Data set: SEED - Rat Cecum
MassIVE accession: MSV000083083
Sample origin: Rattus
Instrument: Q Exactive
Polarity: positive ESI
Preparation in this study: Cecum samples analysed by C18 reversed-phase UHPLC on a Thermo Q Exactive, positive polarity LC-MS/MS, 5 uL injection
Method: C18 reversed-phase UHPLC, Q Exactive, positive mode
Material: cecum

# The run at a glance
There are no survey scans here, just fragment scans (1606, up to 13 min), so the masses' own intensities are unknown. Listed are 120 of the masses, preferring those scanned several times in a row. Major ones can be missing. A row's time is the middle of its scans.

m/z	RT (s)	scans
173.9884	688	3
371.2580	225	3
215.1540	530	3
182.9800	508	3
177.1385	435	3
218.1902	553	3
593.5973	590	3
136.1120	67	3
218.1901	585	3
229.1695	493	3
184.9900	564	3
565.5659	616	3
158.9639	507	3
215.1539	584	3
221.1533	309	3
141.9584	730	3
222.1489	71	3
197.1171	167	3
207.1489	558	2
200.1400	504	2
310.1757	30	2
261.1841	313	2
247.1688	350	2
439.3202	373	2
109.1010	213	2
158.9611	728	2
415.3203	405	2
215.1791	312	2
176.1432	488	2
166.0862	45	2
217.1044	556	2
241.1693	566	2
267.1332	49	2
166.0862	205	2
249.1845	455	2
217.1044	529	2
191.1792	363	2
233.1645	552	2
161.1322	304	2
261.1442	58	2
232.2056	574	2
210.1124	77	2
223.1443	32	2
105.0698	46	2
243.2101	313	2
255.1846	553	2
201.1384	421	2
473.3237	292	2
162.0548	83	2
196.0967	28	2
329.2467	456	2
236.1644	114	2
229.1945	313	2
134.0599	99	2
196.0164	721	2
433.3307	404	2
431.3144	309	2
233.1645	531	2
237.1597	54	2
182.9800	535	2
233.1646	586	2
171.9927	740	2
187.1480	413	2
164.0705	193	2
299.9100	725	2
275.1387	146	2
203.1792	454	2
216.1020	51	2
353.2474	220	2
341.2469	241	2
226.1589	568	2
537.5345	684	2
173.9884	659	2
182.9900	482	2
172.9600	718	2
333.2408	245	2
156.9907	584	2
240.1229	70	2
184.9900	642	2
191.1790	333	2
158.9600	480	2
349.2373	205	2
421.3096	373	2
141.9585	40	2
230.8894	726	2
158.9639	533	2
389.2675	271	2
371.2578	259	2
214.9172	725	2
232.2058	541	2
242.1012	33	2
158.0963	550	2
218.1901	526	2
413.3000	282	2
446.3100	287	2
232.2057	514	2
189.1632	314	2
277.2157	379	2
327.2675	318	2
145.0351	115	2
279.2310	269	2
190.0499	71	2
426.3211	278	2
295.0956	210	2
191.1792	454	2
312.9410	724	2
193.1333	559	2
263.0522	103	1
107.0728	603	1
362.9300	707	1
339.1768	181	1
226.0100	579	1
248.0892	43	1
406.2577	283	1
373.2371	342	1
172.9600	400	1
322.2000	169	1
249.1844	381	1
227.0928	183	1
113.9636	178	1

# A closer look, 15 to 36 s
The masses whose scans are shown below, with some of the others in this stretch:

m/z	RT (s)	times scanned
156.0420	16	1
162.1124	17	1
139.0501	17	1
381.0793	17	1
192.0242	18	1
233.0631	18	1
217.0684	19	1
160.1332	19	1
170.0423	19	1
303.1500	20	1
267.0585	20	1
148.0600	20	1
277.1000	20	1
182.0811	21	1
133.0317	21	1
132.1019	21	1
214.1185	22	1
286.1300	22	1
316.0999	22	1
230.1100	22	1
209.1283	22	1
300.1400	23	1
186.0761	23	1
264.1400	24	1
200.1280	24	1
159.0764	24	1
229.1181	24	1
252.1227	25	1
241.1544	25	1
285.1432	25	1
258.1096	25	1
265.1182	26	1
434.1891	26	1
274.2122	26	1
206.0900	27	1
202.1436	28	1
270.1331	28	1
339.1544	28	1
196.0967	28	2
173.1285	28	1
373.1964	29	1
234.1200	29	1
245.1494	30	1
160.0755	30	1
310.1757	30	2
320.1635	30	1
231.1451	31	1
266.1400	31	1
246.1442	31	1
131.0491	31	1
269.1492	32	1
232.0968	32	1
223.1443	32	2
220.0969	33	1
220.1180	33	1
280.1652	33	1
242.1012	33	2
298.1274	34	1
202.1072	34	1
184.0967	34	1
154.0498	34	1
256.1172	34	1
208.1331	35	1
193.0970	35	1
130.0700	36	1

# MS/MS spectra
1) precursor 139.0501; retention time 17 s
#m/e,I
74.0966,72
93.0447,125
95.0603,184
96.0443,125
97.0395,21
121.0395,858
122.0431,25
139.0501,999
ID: Urocanic acid, C6H6N2O2, [M+H]+, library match (level 2). SMILES O=C(O)C=Cc1c[nH]cn1.
Peak assignments: m/z 139.0501 C6H7N2O2+ (precursor); m/z 121.0395 C6H5N2O+; m/z 97.0395 C4H5N2O+; m/z 95.0603 C5H7N2+; m/z 93.0447 C5H5N2+

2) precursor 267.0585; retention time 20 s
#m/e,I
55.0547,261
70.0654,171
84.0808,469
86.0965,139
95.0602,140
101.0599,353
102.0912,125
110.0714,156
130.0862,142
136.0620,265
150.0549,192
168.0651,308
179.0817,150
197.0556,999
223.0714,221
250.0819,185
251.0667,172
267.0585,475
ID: Tentatively Pseudouridine, O=c1[nH]cc(C2OC(CO)C(O)C2O)c(=O)[nH]1 (C9H12N2O6, [M+Na]+).
Ranked candidates for C9H12N2O6 [M+Na]+: Pseudouridine, O=c1[nH]cc(C2OC(CO)C(O)C2O)c(=O)[nH]1 (0.56); something else (0.44)
Peak assignments: m/z 267.0585 C9H12N2NaO6+ (precursor); m/z 197.0556 C8H9N2O4+; m/z 168.0651 C8H10NO3+; m/z 150.0549 C8H8NO2+; m/z 136.0620 C7H8N2O+•; m/z 130.0862 C6H12NO2+; m/z 101.0599 C5H9O2+; m/z 95.0602 C5H7N2+; m/z 84.0808 C5H10N+; m/z 70.0654 C4H8N+; m/z 55.0547 C4H7+

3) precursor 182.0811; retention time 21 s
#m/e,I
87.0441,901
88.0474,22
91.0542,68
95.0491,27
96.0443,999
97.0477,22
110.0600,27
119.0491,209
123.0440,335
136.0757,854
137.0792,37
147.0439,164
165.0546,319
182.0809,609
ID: The ion is C9H12NO3+.
Peak assignments: m/z 182.0809 C9H12NO3+ (precursor); m/z 165.0546 C9H9O3+; m/z 147.0439 C9H7O2+; m/z 136.0757 C8H10NO+; m/z 123.0440 C7H7O2+; m/z 119.0491 C8H7O+; m/z 96.0443 C5H6NO+; m/z 91.0542 C7H7+; m/z 87.0441 C4H7O2+

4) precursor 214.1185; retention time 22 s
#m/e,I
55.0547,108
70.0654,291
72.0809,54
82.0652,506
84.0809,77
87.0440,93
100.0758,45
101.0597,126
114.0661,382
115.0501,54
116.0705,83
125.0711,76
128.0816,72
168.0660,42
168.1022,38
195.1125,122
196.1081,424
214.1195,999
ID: The ion is C9H16N3O3+.
Peak assignments: m/z 214.1195 C9H16N3O3+ (precursor); m/z 196.1081 C9H14N3O2+; m/z 168.0660 C8H10NO3+; m/z 128.0816 C5H10N3O+; m/z 125.0711 C6H9N2O+; m/z 115.0501 C4H7N2O2+; m/z 114.0661 C4H8N3O+; m/z 101.0597 C5H9O2+; m/z 100.0758 C5H10NO+; m/z 87.0440 C4H7O2+; m/z 84.0809 C5H10N+; m/z 82.0652 C5H8N+; m/z 72.0809 C4H10N+; m/z 70.0654 C4H8N+; m/z 55.0547 C4H7+

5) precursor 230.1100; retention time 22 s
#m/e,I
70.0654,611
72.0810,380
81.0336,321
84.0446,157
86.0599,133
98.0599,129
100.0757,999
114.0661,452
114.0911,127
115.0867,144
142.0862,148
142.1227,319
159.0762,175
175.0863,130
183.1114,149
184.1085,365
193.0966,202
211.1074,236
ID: Low-mass fragments fit 115.0867 C5H11N2O+, 100.0757 C5H10NO+, 86.0599 C4H8NO+, 72.0810 C4H10N+, 70.0654 C4H8N+.

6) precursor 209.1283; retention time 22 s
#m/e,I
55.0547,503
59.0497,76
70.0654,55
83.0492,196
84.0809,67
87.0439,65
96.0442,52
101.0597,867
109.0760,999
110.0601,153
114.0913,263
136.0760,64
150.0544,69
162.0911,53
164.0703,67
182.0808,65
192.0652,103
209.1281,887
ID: Ion formula probably C11H17N2O2+.
Peak assignments: m/z 209.1281 C11H17N2O2+ (precursor); m/z 164.0703 C9H10NO2+; m/z 162.0911 C10H12NO+; m/z 150.0544 C8H8NO2+; m/z 136.0760 C8H10NO+; m/z 114.0913 C6H12NO+; m/z 110.0601 C6H8NO+; m/z 109.0760 C6H9N2+; m/z 101.0597 C5H9O2+; m/z 96.0442 C5H6NO+; m/z 87.0439 C4H7O2+; m/z 84.0809 C5H10N+; m/z 83.0492 C5H7O+; m/z 70.0654 C4H8N+; m/z 59.0497 C3H7O+; m/z 55.0547 C4H7+

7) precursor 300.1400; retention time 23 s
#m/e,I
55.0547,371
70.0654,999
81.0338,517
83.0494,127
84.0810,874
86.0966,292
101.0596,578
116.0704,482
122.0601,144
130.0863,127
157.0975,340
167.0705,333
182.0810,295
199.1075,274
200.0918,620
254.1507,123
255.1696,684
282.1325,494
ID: Low-mass fragments fit 130.0863 C6H12NO2+, 122.0601 C7H8NO+, 116.0704 C5H10NO2+, 101.0596 C5H9O2+, 86.0966 C5H12N+, 84.0810 C5H10N+, 83.0494 C5H7O+, 81.0338 C5H5O+, 70.0654 C4H8N+, 55.0547 C4H7+.

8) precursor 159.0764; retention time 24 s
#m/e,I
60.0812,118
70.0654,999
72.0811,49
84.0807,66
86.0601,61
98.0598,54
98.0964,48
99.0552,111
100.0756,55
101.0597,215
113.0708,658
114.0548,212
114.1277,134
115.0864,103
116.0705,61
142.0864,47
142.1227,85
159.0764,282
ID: The ion is C6H11N2O3+. Likely class: Carboxylic acids and derivatives.
Peak assignments: m/z 159.0764 C6H11N2O3+ (precursor); m/z 116.0705 C5H10NO2+; m/z 115.0864 C5H11N2O+; m/z 114.0548 C5H8NO2+; m/z 113.0708 C5H9N2O+; m/z 101.0597 C5H9O2+; m/z 100.0756 C5H10NO+; m/z 99.0552 C4H7N2O+; m/z 98.0598 C5H8NO+; m/z 86.0601 C4H8NO+; m/z 84.0807 C5H10N+; m/z 72.0811 C4H10N+; m/z 70.0654 C4H8N+; m/z 60.0812 C3H10N+

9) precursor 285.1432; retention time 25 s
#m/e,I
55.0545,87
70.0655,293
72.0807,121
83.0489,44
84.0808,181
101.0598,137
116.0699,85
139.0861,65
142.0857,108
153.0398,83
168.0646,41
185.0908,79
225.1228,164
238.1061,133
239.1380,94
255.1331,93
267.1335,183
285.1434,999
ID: C13H21N2O5+; most likely C13H20N2O5 as [M+H]+. No structure assigned.
Peak assignments: m/z 285.1434 C13H21N2O5+ (precursor); m/z 267.1335 C13H19N2O4+; m/z 255.1331 C12H19N2O4+; m/z 239.1380 C12H19N2O3+; m/z 238.1061 C12H16NO4+; m/z 225.1228 C11H17N2O3+; m/z 168.0646 C8H10NO3+; m/z 142.0857 C7H12NO2+; m/z 139.0861 C7H11N2O+; m/z 116.0699 C5H10NO2+; m/z 101.0598 C5H9O2+; m/z 84.0808 C5H10N+; m/z 83.0489 C5H7O+; m/z 72.0807 C4H10N+; m/z 70.0655 C4H8N+; m/z 55.0545 C4H7+

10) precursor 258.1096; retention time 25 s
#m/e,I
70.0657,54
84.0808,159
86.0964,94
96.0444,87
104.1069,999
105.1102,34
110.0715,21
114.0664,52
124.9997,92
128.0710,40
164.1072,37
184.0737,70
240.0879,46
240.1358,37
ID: Low-mass fragments fit 104.1069 C5H14NO+, 96.0444 C5H6NO+, 86.0964 C5H12N+, 84.0808 C5H10N+, 70.0657 C4H8N+. Ranked ion formulas (unconfirmed): C8H21NO6P+ 0.47; C10H21KNO4+ 0.09. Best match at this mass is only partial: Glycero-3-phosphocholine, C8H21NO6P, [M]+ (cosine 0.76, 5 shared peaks).

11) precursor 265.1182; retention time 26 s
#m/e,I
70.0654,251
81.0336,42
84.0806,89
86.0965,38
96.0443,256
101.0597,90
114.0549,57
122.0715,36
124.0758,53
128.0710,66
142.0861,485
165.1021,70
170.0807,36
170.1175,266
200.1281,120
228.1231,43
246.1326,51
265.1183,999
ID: The ion is C13H17N2O4+.
Peak assignments: m/z 265.1183 C13H17N2O4+ (precursor); m/z 170.0807 C8H12NO3+; m/z 165.1021 C9H13N2O+; m/z 142.0861 C7H12NO2+; m/z 128.0710 C6H10NO2+; m/z 124.0758 C7H10NO+; m/z 114.0549 C5H8NO2+; m/z 101.0597 C5H9O2+; m/z 96.0443 C5H6NO+; m/z 86.0965 C5H12N+; m/z 84.0806 C5H10N+; m/z 81.0336 C5H5O+; m/z 70.0654 C4H8N+

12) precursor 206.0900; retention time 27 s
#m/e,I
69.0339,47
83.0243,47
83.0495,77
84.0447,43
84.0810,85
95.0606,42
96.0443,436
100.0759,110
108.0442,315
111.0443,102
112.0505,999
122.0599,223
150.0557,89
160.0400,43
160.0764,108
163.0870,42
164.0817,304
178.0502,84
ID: Low-mass fragments fit 122.0599 C7H8NO+, 112.0505 C4H6N3O+, 111.0443 C6H7O2+, 108.0442 C6H6NO+, 100.0759 C5H10NO+, 96.0443 C5H6NO+, 84.0810 C5H10N+, 83.0495 C5H7O+. Ranked ion formulas (unconfirmed): C8H13N3NaO2+ 0.08.

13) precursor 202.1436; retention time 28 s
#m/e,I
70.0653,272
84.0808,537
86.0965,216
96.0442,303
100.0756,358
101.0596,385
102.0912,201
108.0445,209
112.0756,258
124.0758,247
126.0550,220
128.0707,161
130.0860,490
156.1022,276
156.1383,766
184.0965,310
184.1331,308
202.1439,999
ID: C10H20NO3+; most likely C10H19NO3 as [M+H]+. No structure assigned. Likely class: Carboxylic acids and derivatives.
Peak assignments: m/z 202.1439 C10H20NO3+ (precursor); m/z 184.1331 C10H18NO2+; m/z 156.1383 C9H18NO+; m/z 156.1022 C8H14NO2+; m/z 130.0860 C6H12NO2+; m/z 128.0707 C6H10NO2+; m/z 124.0758 C7H10NO+; m/z 112.0756 C6H10NO+; m/z 108.0445 C6H6NO+; m/z 102.0912 C5H12NO+; m/z 101.0596 C5H9O2+; m/z 100.0756 C5H10NO+; m/z 96.0442 C5H6NO+; m/z 86.0965 C5H12N+; m/z 84.0808 C5H10N+; m/z 70.0653 C4H8N+

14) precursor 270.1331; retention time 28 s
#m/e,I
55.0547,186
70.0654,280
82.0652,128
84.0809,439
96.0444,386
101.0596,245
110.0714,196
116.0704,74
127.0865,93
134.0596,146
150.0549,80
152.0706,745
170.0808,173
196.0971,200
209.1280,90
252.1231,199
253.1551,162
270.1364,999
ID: Mass differences fit H2O to 252.1231. Ranked ion formulas (unconfirmed): C13H20NO5+ 0.89. If right, neutral C13H19NO5, [M+H]+. Assuming C13H20NO5+: assigned ions: 252.1231 C13H18NO4+, 196.0971 C10H14NO3+, 170.0808 C8H12NO3+, 152.0706 C8H10NO2+, 150.0549 C8H8NO2+, 134.0596 C8H8NO+, 116.0704 C5H10NO2+, 101.0596 C5H9O2+, 96.0444 C5H6NO+, 84.0809 C5H10N+, 82.0652 C5H8N+, 70.0654 C4H8N+, 55.0547 C4H7+.

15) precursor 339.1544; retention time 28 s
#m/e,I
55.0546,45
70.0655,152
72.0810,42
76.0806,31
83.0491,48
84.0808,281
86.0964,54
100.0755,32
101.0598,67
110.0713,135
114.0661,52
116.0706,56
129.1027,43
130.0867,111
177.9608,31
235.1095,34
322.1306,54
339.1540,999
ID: C16H23N2O6+; most likely C16H22N2O6 as [M+H]+. No structure assigned. This scan alone may not settle the call.
Peak assignments: m/z 339.1540 C16H23N2O6+ (precursor); m/z 130.0867 C6H12NO2+; m/z 129.1027 C6H13N2O+; m/z 116.0706 C5H10NO2+; m/z 101.0598 C5H9O2+; m/z 100.0755 C5H10NO+; m/z 86.0964 C5H12N+; m/z 84.0808 C5H10N+; m/z 83.0491 C5H7O+; m/z 72.0810 C4H10N+; m/z 70.0655 C4H8N+; m/z 55.0546 C4H7+

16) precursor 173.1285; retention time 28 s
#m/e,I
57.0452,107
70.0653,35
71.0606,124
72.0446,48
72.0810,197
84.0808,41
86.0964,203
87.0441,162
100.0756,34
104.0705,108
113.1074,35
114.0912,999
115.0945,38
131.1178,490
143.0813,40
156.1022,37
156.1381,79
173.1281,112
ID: C8H17N2O2+; most likely C8H16N2O2 as [M+H]+. No structure assigned.
Peak assignments: m/z 173.1281 C8H17N2O2+ (precursor); m/z 143.0813 C6H11N2O2+; m/z 131.1178 C6H15N2O+; m/z 114.0912 C6H12NO+; m/z 104.0705 C4H10NO2+; m/z 87.0441 C4H7O2+; m/z 86.0964 C5H12N+; m/z 84.0808 C5H10N+; m/z 72.0810 C4H10N+; m/z 72.0446 C3H6NO+; m/z 71.0606 C3H7N2+; m/z 57.0452 C2H5N2+

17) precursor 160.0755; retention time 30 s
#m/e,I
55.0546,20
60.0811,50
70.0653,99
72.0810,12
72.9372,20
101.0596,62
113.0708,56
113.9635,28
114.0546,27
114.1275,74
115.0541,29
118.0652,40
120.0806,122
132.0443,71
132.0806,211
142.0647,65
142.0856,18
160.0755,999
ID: C10H10NO+; most likely C10H9NO as [M+H]+. No structure assigned.
Peak assignments: m/z 160.0755 C10H10NO+ (precursor); m/z 142.0647 C10H8N+; m/z 132.0806 C9H10N+; m/z 132.0443 C8H6NO+; m/z 118.0652 C8H8N+; m/z 115.0541 C9H7+; m/z 55.0546 C4H7+

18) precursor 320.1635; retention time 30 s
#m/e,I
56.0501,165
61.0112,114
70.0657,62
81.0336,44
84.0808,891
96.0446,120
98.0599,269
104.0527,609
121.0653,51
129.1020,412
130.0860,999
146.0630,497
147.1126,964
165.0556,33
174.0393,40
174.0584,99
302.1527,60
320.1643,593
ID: C13H26N3O4S+; most likely C13H25N3O4S as [M+H]+. No structure assigned.
Ranked candidates for C13H25N3O4S [M+H]+: CSCCC(NC(C)=O)C(=O)NC(CCCCN)C(=O)O (in silico) (0.22); something else (0.78)
Peak assignments: m/z 320.1643 C13H26N3O4S+ (precursor); m/z 302.1527 C13H24N3O3S+; m/z 174.0584 C7H12NO2S+; m/z 147.1126 C6H15N2O2+; m/z 146.0630 C6H12NOS+; m/z 130.0860 C6H12NO2+; m/z 129.1020 C6H13N2O+; m/z 121.0653 C8H9O+; m/z 104.0527 C4H10NS+; m/z 98.0599 C5H8NO+; m/z 96.0446 C5H6NO+; m/z 84.0808 C5H10N+; m/z 81.0336 C5H5O+; m/z 70.0657 C4H8N+; m/z 61.0112 C2H5S+; m/z 56.0501 C3H6N+

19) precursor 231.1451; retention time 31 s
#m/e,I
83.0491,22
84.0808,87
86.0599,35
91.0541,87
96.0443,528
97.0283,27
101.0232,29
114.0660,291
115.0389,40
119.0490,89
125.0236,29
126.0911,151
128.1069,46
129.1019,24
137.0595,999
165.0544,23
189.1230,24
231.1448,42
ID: C9H19N4O3+; most likely C9H18N4O3 as [M+H]+. No structure assigned.
Ranked candidates for C9H18N4O3 [M+H]+: CC(C)C(NC(=O)CN(C)C(=N)N)C(=O)O (0.39); CC(NC(=N)N)C(=O)NC(C(=O)O)C(C)C (in silico) (0.07); something else (0.54)
Peak assignments: m/z 231.1448 C9H19N4O3+ (precursor); m/z 128.1069 C7H14NO+; m/z 126.0911 C7H12NO+; m/z 115.0389 C5H7O3+; m/z 114.0660 C4H8N3O+; m/z 96.0443 C5H6NO+; m/z 91.0541 C7H7+; m/z 84.0808 C5H10N+

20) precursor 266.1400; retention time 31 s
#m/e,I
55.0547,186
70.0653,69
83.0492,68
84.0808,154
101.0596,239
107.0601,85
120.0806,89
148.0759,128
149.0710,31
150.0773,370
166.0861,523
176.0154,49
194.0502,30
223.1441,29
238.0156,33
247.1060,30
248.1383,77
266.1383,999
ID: The ion is C14H20NO4+.
Peak assignments: m/z 266.1383 C14H20NO4+ (precursor); m/z 166.0861 C9H12NO2+; m/z 148.0759 C9H10NO+; m/z 120.0806 C8H10N+; m/z 101.0596 C5H9O2+; m/z 84.0808 C5H10N+; m/z 83.0492 C5H7O+; m/z 70.0653 C4H8N+; m/z 55.0547 C4H7+

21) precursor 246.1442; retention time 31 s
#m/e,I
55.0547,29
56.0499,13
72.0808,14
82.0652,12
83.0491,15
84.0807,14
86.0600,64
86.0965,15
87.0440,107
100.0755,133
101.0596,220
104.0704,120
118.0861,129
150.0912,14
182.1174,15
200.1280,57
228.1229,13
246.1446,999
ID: The ion is C10H20N3O4+.
Peak assignments: m/z 246.1446 C10H20N3O4+ (precursor); m/z 150.0912 C9H12NO+; m/z 118.0861 C5H12NO2+; m/z 104.0704 C4H10NO2+; m/z 101.0596 C5H9O2+; m/z 100.0755 C5H10NO+; m/z 87.0440 C4H7O2+; m/z 86.0965 C5H12N+; m/z 86.0600 C4H8NO+; m/z 84.0807 C5H10N+; m/z 83.0491 C5H7O+; m/z 82.0652 C5H8N+; m/z 72.0808 C4H10N+; m/z 56.0499 C3H6N+; m/z 55.0547 C4H7+

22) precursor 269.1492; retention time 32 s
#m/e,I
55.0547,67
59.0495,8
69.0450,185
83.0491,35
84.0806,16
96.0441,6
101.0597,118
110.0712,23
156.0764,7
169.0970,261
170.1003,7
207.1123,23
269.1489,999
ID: The ion is C13H21N2O4+. Another ion of the same compound would help confirm this.
Peak assignments: m/z 269.1489 C13H21N2O4+ (precursor); m/z 207.1123 C11H15N2O2+; m/z 169.0970 C8H13N2O2+; m/z 101.0597 C5H9O2+; m/z 84.0806 C5H10N+; m/z 83.0491 C5H7O+; m/z 69.0450 C3H5N2+; m/z 55.0547 C4H7+

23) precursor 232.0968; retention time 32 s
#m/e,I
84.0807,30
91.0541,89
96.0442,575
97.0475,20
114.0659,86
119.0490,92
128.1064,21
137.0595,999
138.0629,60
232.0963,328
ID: Ion formula probably C13H14NO3+.
Peak assignments: m/z 232.0963 C13H14NO3+ (precursor); m/z 137.0595 C8H9O2+; m/z 119.0490 C8H7O+; m/z 96.0442 C5H6NO+; m/z 91.0541 C7H7+

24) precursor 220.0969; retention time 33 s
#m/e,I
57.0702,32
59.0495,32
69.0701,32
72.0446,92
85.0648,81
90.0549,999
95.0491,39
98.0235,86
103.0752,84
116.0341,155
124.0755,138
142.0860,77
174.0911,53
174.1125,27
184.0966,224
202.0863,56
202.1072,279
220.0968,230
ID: Ion formula probably C12H14NO3+.
Peak assignments: m/z 220.0968 C12H14NO3+ (precursor); m/z 202.0863 C12H12NO2+; m/z 174.0911 C11H12NO+; m/z 124.0755 C7H10NO+; m/z 116.0341 C4H6NO3+; m/z 98.0235 C4H4NO2+; m/z 90.0549 C3H8NO2+; m/z 85.0648 C5H9O+; m/z 72.0446 C3H6NO+

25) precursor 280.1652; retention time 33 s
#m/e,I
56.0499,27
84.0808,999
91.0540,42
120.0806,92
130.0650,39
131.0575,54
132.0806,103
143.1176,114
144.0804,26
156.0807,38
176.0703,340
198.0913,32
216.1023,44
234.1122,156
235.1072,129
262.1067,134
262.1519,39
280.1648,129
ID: The ion is C14H22N3O3+.
Peak assignments: m/z 280.1648 C14H22N3O3+ (precursor); m/z 235.1072 C12H15N2O3+; m/z 234.1122 C13H16NO3+; m/z 216.1023 C13H14NO2+; m/z 176.0703 C10H10NO2+; m/z 143.1176 C7H15N2O+; m/z 132.0806 C9H10N+; m/z 120.0806 C8H10N+; m/z 91.0540 C7H7+; m/z 84.0808 C5H10N+

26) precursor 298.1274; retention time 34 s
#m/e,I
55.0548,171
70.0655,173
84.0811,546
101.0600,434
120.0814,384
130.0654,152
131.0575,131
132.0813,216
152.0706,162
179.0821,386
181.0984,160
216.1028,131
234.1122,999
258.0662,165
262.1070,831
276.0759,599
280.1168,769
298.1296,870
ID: C14H20NO6+; most likely C14H19NO6 as [M+H]+. No structure assigned.
Ranked candidates for C14H19NO6 [M+H]+: O=C(O)C(Cc1ccccc1)NCC(=O)C(O)C(O)CO (0.09); O=C(O)C(Cc1ccccc1)NCC1(O)OCC(O)C1O (0.06); something else (0.85)
Peak assignments: m/z 298.1296 C14H20NO6+ (precursor); m/z 280.1168 C14H18NO5+; m/z 262.1070 C14H16NO4+; m/z 234.1122 C13H16NO3+; m/z 152.0706 C8H10NO2+; m/z 132.0813 C9H10N+; m/z 130.0654 C9H8N+; m/z 120.0814 C8H10N+; m/z 101.0600 C5H9O2+; m/z 84.0811 C5H10N+; m/z 70.0655 C4H8N+; m/z 55.0548 C4H7+

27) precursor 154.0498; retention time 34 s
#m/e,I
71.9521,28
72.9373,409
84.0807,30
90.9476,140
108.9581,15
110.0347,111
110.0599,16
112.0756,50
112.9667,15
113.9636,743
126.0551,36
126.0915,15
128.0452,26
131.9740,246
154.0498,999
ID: Likely inorganic or metal-containing ion.

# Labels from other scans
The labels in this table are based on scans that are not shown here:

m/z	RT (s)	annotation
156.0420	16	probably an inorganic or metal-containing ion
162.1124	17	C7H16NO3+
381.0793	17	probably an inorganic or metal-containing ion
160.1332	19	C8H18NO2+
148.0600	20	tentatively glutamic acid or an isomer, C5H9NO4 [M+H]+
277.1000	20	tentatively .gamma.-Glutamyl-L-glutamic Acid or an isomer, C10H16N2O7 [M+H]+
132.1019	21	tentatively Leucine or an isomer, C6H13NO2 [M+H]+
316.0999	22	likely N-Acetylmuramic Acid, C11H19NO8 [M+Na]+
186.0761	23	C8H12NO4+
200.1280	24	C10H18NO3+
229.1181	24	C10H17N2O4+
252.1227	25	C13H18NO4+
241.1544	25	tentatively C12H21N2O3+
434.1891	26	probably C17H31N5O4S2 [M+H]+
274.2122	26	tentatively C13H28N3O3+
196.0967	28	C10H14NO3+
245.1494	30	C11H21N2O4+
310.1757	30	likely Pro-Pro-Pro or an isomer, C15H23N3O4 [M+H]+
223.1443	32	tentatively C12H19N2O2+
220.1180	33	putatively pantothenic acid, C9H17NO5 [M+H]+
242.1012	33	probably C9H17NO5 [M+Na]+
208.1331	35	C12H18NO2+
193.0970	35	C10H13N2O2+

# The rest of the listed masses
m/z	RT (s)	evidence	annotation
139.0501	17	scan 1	putatively Urocanic acid, C6H6N2O2 [M+H]+
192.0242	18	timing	probably [M+2Na-H]+ of the molecule that gives 148.0600 (tentatively glutamic acid or an isomer)
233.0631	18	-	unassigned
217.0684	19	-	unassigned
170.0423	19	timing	probably [M+Na]+ of the molecule that gives 148.0600 (tentatively glutamic acid or an isomer)
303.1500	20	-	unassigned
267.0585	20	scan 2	tentatively Pseudouridine, C9H12N2O6 [M+Na]+
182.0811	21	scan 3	C9H12NO3+
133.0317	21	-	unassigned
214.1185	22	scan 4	C9H16N3O3+
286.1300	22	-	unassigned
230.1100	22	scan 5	unassigned
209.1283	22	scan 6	tentatively C11H17N2O2+
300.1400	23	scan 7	unassigned
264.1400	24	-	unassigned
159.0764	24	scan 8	C6H11N2O3+
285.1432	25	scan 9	probably C13H20N2O5 [M+H]+
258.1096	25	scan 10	unassigned
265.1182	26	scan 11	C13H17N2O4+
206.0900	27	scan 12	unassigned
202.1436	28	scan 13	probably C10H19NO3 [M+H]+
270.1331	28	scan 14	unassigned
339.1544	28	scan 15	probably C16H22N2O6 [M+H]+
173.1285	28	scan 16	probably C8H16N2O2 [M+H]+
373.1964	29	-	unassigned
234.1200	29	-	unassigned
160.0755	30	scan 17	probably C10H9NO [M+H]+
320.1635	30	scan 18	probably C13H25N3O4S [M+H]+
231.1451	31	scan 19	probably C9H18N4O3 [M+H]+
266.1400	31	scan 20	C14H20NO4+
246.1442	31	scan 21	C10H20N3O4+
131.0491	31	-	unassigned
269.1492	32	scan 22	probably C13H21N2O4+
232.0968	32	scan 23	tentatively C13H14NO3+
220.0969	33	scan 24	tentatively C12H14NO3+
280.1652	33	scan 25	C14H22N3O3+
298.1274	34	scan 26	probably C14H19NO6 [M+H]+
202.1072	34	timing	probably [M+H-H2O]+ of the molecule that gives 220.1180 (putatively pantothenic acid)
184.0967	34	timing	probably [M+H-2H2O]+ of the molecule that gives 220.1180 (putatively pantothenic acid)
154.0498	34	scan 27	probably an inorganic or metal-containing ion
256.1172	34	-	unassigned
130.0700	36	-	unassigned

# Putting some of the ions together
- At 20 s, 3 masses probably come from one molecule, tentatively glutamic acid or an isomer (C5H9NO4): 148.0600 [M+H]+, 170.0423 [M+Na]+ and 192.0242 [M+2Na-H]+.
- At 33 s, 3 masses probably come from one molecule, putatively pantothenic acid (C9H17NO5): 220.1180 [M+H]+, 202.1072 [M+H-H2O]+ and 184.0967 [M+H-2H2O]+.